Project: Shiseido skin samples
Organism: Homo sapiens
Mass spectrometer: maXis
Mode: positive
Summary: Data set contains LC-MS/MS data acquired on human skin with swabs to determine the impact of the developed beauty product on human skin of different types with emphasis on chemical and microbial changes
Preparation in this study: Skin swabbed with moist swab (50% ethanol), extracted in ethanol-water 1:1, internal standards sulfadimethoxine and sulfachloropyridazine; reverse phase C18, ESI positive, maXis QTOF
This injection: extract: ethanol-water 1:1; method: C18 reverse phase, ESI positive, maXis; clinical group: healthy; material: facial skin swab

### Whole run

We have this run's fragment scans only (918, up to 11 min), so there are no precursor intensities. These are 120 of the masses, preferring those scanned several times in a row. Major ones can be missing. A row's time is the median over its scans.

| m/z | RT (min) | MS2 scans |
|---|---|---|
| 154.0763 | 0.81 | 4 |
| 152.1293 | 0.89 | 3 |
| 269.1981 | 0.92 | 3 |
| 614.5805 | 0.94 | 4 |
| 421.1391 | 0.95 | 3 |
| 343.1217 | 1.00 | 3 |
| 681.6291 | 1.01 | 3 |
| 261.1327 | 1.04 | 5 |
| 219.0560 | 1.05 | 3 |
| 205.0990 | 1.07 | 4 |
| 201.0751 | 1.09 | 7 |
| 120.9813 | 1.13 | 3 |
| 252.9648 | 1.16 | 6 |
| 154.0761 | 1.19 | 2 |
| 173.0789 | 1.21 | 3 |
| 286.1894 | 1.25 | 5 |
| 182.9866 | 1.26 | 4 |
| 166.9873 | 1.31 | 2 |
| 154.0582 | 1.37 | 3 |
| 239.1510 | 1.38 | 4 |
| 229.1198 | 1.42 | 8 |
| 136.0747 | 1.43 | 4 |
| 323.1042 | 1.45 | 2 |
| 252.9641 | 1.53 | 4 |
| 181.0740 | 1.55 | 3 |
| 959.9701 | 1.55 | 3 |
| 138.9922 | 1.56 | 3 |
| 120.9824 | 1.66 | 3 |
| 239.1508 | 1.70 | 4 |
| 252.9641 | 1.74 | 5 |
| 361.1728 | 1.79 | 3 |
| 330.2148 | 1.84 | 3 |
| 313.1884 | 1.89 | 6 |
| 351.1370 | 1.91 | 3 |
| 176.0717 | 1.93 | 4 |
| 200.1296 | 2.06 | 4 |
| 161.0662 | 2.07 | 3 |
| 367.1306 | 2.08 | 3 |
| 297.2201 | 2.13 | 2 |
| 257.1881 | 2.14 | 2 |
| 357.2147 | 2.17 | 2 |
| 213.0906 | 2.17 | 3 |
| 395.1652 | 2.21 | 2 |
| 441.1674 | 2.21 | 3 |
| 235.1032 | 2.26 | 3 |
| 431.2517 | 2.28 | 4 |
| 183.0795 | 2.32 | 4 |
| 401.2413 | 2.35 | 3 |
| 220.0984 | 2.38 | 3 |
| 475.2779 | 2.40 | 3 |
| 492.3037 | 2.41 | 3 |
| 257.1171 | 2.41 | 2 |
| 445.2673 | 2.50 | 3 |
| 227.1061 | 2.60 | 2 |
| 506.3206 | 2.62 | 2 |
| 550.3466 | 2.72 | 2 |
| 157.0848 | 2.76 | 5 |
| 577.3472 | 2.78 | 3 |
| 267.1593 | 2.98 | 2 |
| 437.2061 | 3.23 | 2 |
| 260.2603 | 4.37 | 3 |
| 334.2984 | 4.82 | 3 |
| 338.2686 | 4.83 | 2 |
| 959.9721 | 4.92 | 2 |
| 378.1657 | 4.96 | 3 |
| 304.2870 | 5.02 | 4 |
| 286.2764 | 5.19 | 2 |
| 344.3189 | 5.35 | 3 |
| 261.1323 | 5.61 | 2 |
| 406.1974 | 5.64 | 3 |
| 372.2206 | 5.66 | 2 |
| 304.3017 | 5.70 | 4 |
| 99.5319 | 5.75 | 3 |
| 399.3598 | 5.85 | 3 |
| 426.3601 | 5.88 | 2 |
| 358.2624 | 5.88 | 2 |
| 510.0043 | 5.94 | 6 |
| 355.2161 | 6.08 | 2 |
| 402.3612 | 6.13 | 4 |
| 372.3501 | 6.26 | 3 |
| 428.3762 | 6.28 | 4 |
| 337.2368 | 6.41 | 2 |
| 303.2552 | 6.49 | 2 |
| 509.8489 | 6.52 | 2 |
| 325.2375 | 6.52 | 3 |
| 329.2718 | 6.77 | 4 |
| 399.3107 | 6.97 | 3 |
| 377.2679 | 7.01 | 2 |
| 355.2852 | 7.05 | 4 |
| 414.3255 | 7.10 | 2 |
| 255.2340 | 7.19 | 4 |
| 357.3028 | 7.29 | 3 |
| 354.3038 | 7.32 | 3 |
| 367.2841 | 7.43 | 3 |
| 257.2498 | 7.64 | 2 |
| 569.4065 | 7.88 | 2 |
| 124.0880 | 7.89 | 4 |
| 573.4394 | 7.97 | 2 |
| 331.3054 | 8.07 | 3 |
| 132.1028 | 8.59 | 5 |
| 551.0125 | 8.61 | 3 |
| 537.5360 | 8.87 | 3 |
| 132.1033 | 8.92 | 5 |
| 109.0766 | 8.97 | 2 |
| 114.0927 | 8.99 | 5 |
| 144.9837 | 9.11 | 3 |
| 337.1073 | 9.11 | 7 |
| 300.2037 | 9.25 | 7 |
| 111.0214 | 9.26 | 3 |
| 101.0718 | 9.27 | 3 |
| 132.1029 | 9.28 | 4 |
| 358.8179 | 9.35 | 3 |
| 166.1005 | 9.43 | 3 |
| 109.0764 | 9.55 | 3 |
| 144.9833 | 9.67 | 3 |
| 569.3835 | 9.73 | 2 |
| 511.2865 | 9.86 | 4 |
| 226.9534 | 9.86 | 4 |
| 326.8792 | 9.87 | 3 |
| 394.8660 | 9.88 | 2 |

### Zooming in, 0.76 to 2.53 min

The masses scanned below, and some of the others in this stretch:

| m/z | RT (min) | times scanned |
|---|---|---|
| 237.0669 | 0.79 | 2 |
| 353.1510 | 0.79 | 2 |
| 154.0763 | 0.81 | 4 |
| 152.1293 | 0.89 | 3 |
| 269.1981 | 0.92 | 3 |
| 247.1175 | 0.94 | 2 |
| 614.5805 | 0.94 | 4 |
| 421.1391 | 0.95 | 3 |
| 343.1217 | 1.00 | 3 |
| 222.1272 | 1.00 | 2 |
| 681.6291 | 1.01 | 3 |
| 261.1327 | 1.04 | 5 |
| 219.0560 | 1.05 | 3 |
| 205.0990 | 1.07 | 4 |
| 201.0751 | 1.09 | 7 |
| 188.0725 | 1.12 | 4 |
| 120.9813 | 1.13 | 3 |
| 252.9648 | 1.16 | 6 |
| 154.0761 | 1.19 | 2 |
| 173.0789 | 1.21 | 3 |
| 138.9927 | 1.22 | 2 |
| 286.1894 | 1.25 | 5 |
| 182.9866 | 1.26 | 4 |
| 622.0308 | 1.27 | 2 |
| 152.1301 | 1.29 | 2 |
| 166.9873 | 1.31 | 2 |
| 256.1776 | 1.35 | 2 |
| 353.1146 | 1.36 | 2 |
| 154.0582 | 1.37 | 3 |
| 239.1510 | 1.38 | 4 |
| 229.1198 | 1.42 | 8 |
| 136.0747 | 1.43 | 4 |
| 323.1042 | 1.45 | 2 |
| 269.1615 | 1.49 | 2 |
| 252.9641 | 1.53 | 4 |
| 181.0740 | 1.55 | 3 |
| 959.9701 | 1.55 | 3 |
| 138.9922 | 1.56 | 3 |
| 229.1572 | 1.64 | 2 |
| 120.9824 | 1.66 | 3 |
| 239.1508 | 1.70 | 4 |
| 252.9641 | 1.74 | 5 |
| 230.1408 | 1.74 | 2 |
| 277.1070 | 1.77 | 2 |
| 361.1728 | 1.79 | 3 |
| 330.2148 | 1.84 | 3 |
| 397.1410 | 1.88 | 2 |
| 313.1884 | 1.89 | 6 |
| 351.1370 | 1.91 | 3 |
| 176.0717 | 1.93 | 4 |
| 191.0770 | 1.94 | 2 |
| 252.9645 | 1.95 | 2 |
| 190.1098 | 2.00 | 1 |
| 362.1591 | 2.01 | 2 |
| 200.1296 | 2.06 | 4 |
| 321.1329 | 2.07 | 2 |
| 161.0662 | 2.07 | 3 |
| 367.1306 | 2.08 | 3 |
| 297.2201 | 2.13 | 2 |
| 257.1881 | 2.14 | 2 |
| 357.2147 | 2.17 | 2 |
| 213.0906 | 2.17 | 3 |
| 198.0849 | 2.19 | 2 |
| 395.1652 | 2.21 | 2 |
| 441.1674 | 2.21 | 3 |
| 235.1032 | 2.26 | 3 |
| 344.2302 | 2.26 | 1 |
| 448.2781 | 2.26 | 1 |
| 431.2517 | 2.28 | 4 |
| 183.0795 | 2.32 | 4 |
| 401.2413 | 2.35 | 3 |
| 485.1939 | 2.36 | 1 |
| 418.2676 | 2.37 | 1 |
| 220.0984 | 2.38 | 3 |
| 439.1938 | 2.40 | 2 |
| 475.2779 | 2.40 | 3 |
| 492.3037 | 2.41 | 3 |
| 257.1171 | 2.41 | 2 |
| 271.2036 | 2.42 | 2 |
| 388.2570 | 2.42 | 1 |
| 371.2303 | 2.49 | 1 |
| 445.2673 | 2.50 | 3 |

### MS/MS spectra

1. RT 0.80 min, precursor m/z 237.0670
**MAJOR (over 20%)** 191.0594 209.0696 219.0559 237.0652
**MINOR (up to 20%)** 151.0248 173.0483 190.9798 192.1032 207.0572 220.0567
Ion C14H9N2O2+, likely [M+H]+ of C14H8N2O2; structure open. A better scan would help confirm this.
Peak formulas, by exact mass: 237.0652 precursor; 209.0696 C13H9N2O+ loss of CO; 207.0572 C13H7N2O+ loss of CH2O; 191.0594 C13H7N2+ loss of CH2O2
Possible structures for C14H8N2O2 [M+H]+ (probability): O=c1[nH]c2cc3c4c(cccc4c2[nH]c1=O)C=C3 (0.22); O=c1ccc2nc(O)cc3c4ccccc4n1c23 (0.09); O=c1cccc(C#CC#Cc2cccc(=O)[nH]2)[nH]1 (0.07); other (0.62)

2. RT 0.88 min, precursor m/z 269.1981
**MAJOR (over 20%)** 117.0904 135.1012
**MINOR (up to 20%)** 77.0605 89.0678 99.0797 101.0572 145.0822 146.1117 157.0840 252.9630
The ion is C12H29O6+. A better scan would help confirm this.
Peak formulas, by exact mass: 135.1012 C6H15O3+; 117.0904 C6H13O2+; 99.0797 C6H11O+; 77.0605 C3H9O2+

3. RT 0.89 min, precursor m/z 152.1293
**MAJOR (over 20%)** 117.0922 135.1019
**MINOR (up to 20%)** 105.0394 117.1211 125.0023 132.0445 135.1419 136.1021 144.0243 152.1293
Ion C6H18NO3+, likely [M+NH4]+ of C6H14O3; structure open. A better scan would help confirm this.
Peak formulas, by exact mass: 152.1293 precursor; 135.1019 C6H15O3+ loss of NH3; 117.0922 C6H13O2+ loss of H2O + NH3
Possible structures for C6H14O3 [M+NH4]+ (probability): 2-(2-Ethoxyethoxy)ethanol, CCOCCOCCO (0.25); 1,1'-oxydi-2-propanol, CC(O)COCC(C)O (0.05); 3-(3-hydroxypropoxy)propan-1-ol, OCCCOCCCO (0.04); other (0.66)

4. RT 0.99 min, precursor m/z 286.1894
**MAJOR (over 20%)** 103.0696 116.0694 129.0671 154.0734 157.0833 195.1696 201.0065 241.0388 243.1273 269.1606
Tentative composition C11H28NO7+. A better scan would help confirm this. Much of the strong signal is not assigned to this ion.

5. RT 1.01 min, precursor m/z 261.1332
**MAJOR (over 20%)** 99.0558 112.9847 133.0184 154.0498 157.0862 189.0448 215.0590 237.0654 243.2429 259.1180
Tentative composition C10H22NaO6+. Another ion of the same compound would help confirm this.

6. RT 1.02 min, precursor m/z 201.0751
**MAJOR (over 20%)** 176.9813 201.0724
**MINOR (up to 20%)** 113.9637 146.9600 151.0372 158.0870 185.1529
Reads as inorganic or metal-containing ion. A better scan would help confirm this.

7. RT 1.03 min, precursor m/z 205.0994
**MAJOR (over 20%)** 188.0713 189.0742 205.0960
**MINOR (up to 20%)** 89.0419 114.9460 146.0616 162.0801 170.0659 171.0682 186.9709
Ion C11H13N2O2+, likely [M+H]+ of C11H12N2O2; structure open.
Peak formulas, by exact mass: 205.0960 precursor; 188.0713 C11H10NO2+ loss of NH3; 146.0616 C9H8NO+ loss of C2H5NO
Possible structures for C11H12N2O2 [M+H]+ (probability): 2-(1H-indol-3-ylmethylamino)acetic acid, O=C(O)CNCc1c[nH]c2ccccc12 (0.19); Tryptophan, NC(Cc1c[nH]c2ccccc12)C(=O)O (0.04); other (0.77)

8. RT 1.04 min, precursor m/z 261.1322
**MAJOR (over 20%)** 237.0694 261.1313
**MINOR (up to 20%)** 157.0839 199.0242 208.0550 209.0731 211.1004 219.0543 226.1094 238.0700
Tentative composition C10H22NaO6+. Another ion of the same compound would help confirm this.

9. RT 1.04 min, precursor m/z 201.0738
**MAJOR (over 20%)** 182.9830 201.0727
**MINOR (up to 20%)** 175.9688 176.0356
Reads as inorganic or metal-containing ion. A better scan would help confirm this.

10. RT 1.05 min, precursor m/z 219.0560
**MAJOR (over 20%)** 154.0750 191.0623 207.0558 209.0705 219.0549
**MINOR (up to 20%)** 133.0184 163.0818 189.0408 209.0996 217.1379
Tentative composition C14H7N2O+. Another ion of the same compound would help confirm this. Much of the strong signal is not assigned to this ion.

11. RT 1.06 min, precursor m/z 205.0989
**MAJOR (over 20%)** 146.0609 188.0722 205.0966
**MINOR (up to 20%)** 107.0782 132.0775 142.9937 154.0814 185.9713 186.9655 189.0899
Ion C11H13N2O2+, likely [M+H]+ of C11H12N2O2; structure open.
Peak formulas, by exact mass: 205.0966 precursor; 188.0722 C11H10NO2+ loss of NH3; 146.0609 C9H8NO+ loss of C2H5NO
Possible structures for C11H12N2O2 [M+H]+ (probability): Tryptophan, NC(Cc1c[nH]c2ccccc12)C(=O)O (0.29); 2-(1H-indol-3-ylmethylamino)acetic acid, O=C(O)CNCc1c[nH]c2ccccc12 (0.04); other (0.67)

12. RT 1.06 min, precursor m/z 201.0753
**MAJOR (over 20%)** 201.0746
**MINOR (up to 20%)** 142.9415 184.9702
Reads as inorganic or metal-containing ion. A better scan would help confirm this.

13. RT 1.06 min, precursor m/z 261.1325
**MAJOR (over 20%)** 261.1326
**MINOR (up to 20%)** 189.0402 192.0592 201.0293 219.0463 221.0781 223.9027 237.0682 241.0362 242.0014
Tentative composition C10H22NaO6+. Another ion of the same compound would help confirm this.

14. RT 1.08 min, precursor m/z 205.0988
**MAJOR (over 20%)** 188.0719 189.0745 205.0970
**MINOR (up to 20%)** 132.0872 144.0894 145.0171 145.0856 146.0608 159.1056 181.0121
[M+H]+ of C11H12N2O2, probably Tryptophan, NC(Cc1c[nH]c2ccccc12)C(=O)O. Likely class: Indoles and derivatives.
Peak formulas, by exact mass: 205.0970 precursor; 188.0719 C11H10NO2+ loss of NH3; 146.0608 C9H8NO+ loss of C2H5NO
Possible structures for C11H12N2O2 [M+H]+ (probability): Tryptophan, NC(Cc1c[nH]c2ccccc12)C(=O)O (0.77); other (0.23)

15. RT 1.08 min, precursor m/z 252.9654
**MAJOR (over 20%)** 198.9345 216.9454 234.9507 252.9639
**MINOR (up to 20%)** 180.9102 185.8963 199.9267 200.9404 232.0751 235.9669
Reads as inorganic or metal-containing ion.

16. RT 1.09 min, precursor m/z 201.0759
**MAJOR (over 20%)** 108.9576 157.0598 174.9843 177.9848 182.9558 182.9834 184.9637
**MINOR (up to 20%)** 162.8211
Reads as inorganic or metal-containing ion. A better scan would help confirm this.

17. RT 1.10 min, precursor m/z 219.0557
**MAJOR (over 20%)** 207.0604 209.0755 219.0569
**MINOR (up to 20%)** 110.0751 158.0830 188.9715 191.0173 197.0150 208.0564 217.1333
Tentative composition C14H7N2O+. Another ion of the same compound would help confirm this. Much of the strong signal is not assigned to this ion.

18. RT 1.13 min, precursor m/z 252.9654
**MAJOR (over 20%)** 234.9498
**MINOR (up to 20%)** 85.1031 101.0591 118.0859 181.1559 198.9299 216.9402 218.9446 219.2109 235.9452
Reads as inorganic or metal-containing ion. A better scan would help confirm this.

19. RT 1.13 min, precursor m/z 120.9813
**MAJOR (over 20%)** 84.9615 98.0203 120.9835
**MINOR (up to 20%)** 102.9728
Reads as inorganic or metal-containing ion.

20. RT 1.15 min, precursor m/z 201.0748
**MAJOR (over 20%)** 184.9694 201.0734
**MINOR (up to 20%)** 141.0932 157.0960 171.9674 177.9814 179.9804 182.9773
Reads as inorganic or metal-containing ion. A better scan would help confirm this.

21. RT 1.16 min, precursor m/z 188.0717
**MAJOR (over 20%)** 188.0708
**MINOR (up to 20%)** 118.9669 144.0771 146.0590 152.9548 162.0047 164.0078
Comes out with scan 14, and together they fit one molecule, C11H12N2O2, as [M+H]+ there and [M+H-NH3]+ here. The ion is then C11H10NO2+.

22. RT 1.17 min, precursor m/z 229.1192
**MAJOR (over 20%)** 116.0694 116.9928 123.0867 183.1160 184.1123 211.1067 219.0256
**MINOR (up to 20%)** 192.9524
The ion is C10H17N2O4+. A better scan would help confirm this.

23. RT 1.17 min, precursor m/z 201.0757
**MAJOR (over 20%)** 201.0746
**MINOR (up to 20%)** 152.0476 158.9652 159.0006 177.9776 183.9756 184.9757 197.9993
Reads as inorganic or metal-containing ion. A better scan would help confirm this.

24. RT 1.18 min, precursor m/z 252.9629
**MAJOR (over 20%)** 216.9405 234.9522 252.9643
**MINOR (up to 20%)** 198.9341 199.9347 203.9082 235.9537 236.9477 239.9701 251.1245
Reads as inorganic or metal-containing ion.

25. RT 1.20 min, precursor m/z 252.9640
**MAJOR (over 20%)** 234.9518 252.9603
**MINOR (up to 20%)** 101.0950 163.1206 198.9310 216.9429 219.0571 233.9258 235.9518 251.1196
Reads as inorganic or metal-containing ion.

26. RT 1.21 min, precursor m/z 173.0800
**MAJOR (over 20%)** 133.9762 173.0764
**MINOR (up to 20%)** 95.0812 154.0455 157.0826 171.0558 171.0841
Tentative composition C6H14NaO4+. Another ion of the same compound would help confirm this.

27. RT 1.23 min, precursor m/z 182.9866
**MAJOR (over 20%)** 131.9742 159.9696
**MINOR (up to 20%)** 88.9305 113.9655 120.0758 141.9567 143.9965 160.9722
Reads as inorganic or metal-containing ion.

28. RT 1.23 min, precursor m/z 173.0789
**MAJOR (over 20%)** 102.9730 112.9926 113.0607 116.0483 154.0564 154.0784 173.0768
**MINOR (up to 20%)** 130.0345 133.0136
Tentative composition C6H14NaO4+. Another ion of the same compound would help confirm this. Much of the strong signal is not assigned to this ion.

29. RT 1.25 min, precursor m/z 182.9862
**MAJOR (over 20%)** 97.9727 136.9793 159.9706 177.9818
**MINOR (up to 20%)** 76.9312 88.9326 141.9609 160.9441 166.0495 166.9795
Reads as inorganic or metal-containing ion.

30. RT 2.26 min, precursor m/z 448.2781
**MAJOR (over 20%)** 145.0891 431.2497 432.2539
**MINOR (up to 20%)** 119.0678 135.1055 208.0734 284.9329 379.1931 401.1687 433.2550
Mass differences fit NH3 to 431.2497. Formula candidates: C24H38N3O5+ 0.31.

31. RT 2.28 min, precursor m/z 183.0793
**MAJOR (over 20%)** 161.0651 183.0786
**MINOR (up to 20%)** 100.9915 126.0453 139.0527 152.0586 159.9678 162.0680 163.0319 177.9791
Reads as inorganic or metal-containing ion. A better scan would help confirm this.

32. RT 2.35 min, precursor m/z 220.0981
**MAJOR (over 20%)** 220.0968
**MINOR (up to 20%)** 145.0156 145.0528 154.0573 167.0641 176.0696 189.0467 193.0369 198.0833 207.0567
Tentative composition C12H14NO3+. A better scan would help confirm this.

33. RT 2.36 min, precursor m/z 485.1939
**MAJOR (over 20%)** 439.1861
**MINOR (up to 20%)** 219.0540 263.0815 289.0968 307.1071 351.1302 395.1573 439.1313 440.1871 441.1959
Mass differences fit CH2O2 to 439.1861. Formula candidates: C25H29N2O8+ 0.34; C22H33N2O8S+ 0.09.

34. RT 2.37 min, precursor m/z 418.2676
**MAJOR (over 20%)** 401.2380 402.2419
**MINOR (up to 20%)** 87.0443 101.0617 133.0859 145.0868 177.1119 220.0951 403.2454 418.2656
Ion C17H40NO10+, likely [M+NH4]+ of C17H36O10; structure open. Likely class: Glycerolipids.
Peak formulas, by exact mass: 418.2656 precursor; 401.2380 C17H37O10+ loss of NH3; 177.1119 C8H17O4+; 133.0859 C6H13O3+
Possible structures for C17H36O10 [M+NH4]+ (probability): OCCOCCOCCOCCOCC(O)COCCOCCOCCO (in silico) (0.06); OCCOCCOCCOCCOCCOCC(O)COCCOCCO (in silico) (0.05); other (0.89)

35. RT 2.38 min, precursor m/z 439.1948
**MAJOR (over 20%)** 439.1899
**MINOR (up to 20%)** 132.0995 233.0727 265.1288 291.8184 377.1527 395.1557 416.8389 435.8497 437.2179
Comes out with scan 34, and the two masses fit one molecule, C17H36O10, as [M+NH4]+ there and [M+K]+ here. So this ion is probably C17H36KO10+.

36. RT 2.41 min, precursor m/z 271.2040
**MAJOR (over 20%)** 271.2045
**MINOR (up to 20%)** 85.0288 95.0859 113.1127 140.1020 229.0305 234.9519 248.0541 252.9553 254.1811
The ion is C14H27N2O3+. A better scan would help confirm this.

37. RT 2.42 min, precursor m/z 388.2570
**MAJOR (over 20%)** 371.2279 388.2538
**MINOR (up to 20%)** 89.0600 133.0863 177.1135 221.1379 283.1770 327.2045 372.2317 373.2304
[M+NH4]+ of C16H34O9, probably Octaethylene glycol, OCCOCCOCCOCCOCCOCCOCCOCCO. Likely class: Organooxygen compounds.
Peak formulas, by exact mass: 388.2538 precursor; 371.2279 C16H35O9+ loss of NH3; 177.1135 C8H17O4+; 133.0863 C6H13O3+; 89.0600 C4H9O2+
Possible structures for C16H34O9 [M+NH4]+ (probability): Octaethylene glycol, OCCOCCOCCOCCOCCOCCOCCOCCO (0.89); other (0.11)

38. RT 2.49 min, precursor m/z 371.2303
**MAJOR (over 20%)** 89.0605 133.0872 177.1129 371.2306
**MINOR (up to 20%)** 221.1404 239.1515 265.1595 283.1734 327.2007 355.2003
Comes out with scan 37, and the two masses fit one molecule, C16H34O9, as [M+NH4]+ there and [M+H]+ here. [M+H]+ of C16H34O9, probably Octaethylene glycol, OCCOCCOCCOCCOCCOCCOCCOCCO. Likely class: Organooxygen compounds.
Peak formulas, by exact mass: 371.2306 precursor; 355.2003 C15H31O9+ loss of CH4; 327.2007 C14H31O8+ loss of C2H4O; 283.1734 C12H27O7+ loss of C4H8O2; 239.1515 C10H23O6+; 221.1404 C10H21O5+; 177.1129 C8H17O4+; 133.0872 C6H13O3+; 89.0605 C4H9O2+
Possible structures for C16H34O9 [M+H]+ (probability): Octaethylene glycol, OCCOCCOCCOCCOCCOCCOCCOCCO (0.82); other (0.18)

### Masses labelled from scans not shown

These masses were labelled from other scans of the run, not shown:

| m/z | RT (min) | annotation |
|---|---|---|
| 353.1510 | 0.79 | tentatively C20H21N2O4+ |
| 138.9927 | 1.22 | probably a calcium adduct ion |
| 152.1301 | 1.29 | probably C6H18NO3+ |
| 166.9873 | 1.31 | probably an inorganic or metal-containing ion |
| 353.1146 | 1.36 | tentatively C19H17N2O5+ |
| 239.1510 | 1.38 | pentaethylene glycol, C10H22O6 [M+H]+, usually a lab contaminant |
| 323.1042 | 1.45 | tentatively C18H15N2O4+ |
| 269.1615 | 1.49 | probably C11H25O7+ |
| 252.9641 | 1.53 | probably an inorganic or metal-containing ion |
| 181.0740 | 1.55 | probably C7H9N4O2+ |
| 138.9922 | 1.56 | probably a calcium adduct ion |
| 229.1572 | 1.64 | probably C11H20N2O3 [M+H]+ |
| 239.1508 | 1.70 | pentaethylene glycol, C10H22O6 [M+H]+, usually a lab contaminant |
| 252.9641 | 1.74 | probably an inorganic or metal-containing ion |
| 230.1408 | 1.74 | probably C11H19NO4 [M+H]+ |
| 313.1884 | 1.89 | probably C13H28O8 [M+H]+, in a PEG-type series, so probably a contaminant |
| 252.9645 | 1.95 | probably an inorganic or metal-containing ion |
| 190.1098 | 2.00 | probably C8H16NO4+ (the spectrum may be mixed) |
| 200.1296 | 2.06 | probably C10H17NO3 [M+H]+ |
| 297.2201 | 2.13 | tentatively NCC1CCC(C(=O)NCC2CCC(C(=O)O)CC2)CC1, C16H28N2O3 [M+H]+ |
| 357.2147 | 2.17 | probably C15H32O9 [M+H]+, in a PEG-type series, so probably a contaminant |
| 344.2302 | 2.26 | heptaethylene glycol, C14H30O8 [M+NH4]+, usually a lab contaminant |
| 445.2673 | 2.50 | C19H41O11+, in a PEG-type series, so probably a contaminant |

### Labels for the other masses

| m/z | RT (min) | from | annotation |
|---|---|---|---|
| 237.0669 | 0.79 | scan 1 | probably C14H8N2O2 [M+H]+ |
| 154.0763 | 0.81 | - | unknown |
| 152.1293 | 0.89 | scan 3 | probably C6H14O3 [M+NH4]+ |
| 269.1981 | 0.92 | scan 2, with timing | probably [2M+H]+ of the molecule that gives 152.1293 (C6H14O3) |
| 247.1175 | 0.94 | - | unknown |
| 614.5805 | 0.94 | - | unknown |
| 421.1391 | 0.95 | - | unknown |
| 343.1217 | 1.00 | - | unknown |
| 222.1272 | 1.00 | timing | probably [M+NH4]+ of the molecule that gives 205.0990 (likely Tryptophan) |
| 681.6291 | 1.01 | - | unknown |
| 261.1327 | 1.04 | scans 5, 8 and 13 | tentatively C10H22NaO6+ |
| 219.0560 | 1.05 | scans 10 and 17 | tentatively C14H7N2O+ (the spectrum may be mixed) |
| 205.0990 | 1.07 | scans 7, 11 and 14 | likely Tryptophan, C11H12N2O2 [M+H]+ |
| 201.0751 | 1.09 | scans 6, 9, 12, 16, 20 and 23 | probably an inorganic or metal-containing ion |
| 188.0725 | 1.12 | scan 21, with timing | probably [M+H-NH3]+ of the molecule that gives 205.0990 (likely Tryptophan) |
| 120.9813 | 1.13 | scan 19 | probably an inorganic or metal-containing ion |
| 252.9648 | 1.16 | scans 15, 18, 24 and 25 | probably an inorganic or metal-containing ion |
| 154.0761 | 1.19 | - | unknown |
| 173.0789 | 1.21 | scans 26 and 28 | tentatively C6H14NaO4+ |
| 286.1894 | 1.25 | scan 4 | tentatively C11H28NO7+ (the spectrum may be mixed) |
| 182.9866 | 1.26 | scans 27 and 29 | probably an inorganic or metal-containing ion |
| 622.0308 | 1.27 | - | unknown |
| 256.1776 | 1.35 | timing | probably [M+NH4]+ of the molecule that gives 239.1510 (pentaethylene glycol), usually a lab contaminant |
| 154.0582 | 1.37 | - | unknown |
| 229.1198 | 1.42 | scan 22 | probably C10H17N2O4+ |
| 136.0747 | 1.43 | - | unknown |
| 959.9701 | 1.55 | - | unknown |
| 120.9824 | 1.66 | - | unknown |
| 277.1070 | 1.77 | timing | probably [M+K]+ of the molecule that gives 239.1508 (pentaethylene glycol), usually a lab contaminant |
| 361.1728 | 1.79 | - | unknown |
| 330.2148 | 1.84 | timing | probably [M+NH4]+ of the molecule that gives 313.1884 (C13H28O8), in a PEG-type series, so probably a contaminant |
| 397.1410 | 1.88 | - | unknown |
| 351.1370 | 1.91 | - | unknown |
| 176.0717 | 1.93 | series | likely an ethoxylated polymer, in a series 44.026 Da apart in neutral mass |
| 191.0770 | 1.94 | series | likely an ethoxylated polymer, in a series 44.026 Da apart in neutral mass |
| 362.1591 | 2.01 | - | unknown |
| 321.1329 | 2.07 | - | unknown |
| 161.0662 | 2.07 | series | likely an ethoxylated polymer, in a series 44.026 Da apart in neutral mass |
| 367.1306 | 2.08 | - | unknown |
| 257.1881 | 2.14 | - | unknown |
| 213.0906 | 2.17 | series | likely an ethoxylated polymer, in a series 44.026 Da apart in neutral mass |
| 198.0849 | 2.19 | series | likely an ethoxylated polymer, in a series 44.026 Da apart in neutral mass |
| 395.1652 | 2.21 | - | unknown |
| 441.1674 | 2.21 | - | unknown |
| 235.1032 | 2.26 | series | likely an ethoxylated polymer, in a series 44.026 Da apart in neutral mass |
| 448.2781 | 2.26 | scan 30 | unknown |
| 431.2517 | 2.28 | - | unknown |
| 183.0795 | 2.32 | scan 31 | probably an inorganic or metal-containing ion, in a PEG-type series, so probably a contaminant |
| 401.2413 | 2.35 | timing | probably [M+H]+ of the molecule that gives 418.2676 (C17H36O10), in a PEG-type series, so probably a contaminant |
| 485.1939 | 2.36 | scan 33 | unknown |
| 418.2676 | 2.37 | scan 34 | probably C17H36O10 [M+NH4]+, in a PEG-type series, so probably a contaminant |
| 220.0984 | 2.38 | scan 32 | tentatively C12H14NO3+, in a PEG-type series, so probably a contaminant |
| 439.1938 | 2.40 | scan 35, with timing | probably [M+K]+ of the molecule that gives 418.2676 (C17H36O10), in a PEG-type series, so probably a contaminant |
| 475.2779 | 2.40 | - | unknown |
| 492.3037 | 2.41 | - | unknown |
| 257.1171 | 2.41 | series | likely an ethoxylated polymer, in a series 44.026 Da apart in neutral mass |
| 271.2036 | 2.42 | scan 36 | probably C14H27N2O3+ |
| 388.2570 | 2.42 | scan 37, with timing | probably [M+NH4]+ of the molecule that gives 371.2303 (likely Octaethylene glycol), usually a lab contaminant |
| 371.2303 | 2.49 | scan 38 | likely Octaethylene glycol, C16H34O9 [M+H]+, usually a lab contaminant |

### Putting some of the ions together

- At 0.89 min, 2 masses probably come from one molecule, C6H14O3: 152.1293 [M+NH4]+ and 269.1981 [2M+H]+.
- At 1.07 min, 3 masses probably come from one molecule, likely Tryptophan (C11H12N2O2): 205.0990 [M+H]+, 222.1272 [M+NH4]+ and 188.0725 [M+H-NH3]+.
- At 1.38 min, 2 masses probably come from one molecule, pentaethylene glycol (C10H22O6), usually a lab contaminant: 239.1510 [M+H]+ and 256.1776 [M+NH4]+.
- At 1.70 min, 2 masses probably come from one molecule, pentaethylene glycol (C10H22O6), usually a lab contaminant: 239.1508 [M+H]+ and 277.1070 [M+K]+.
- At 1.89 min, 2 masses probably come from one molecule, C13H28O8, in a PEG-type series, so probably a contaminant: 313.1884 [M+H]+ and 330.2148 [M+NH4]+.
- At 2.37 min, 3 masses probably come from one molecule, C17H36O10, in a PEG-type series, so probably a contaminant: 418.2676 [M+NH4]+, 401.2413 [M+H]+ and 439.1938 [M+K]+.
- At 2.49 min, 2 masses probably come from one molecule, likely Octaethylene glycol (C16H34O9), usually a lab contaminant: 371.2303 [M+H]+ and 388.2570 [M+NH4]+.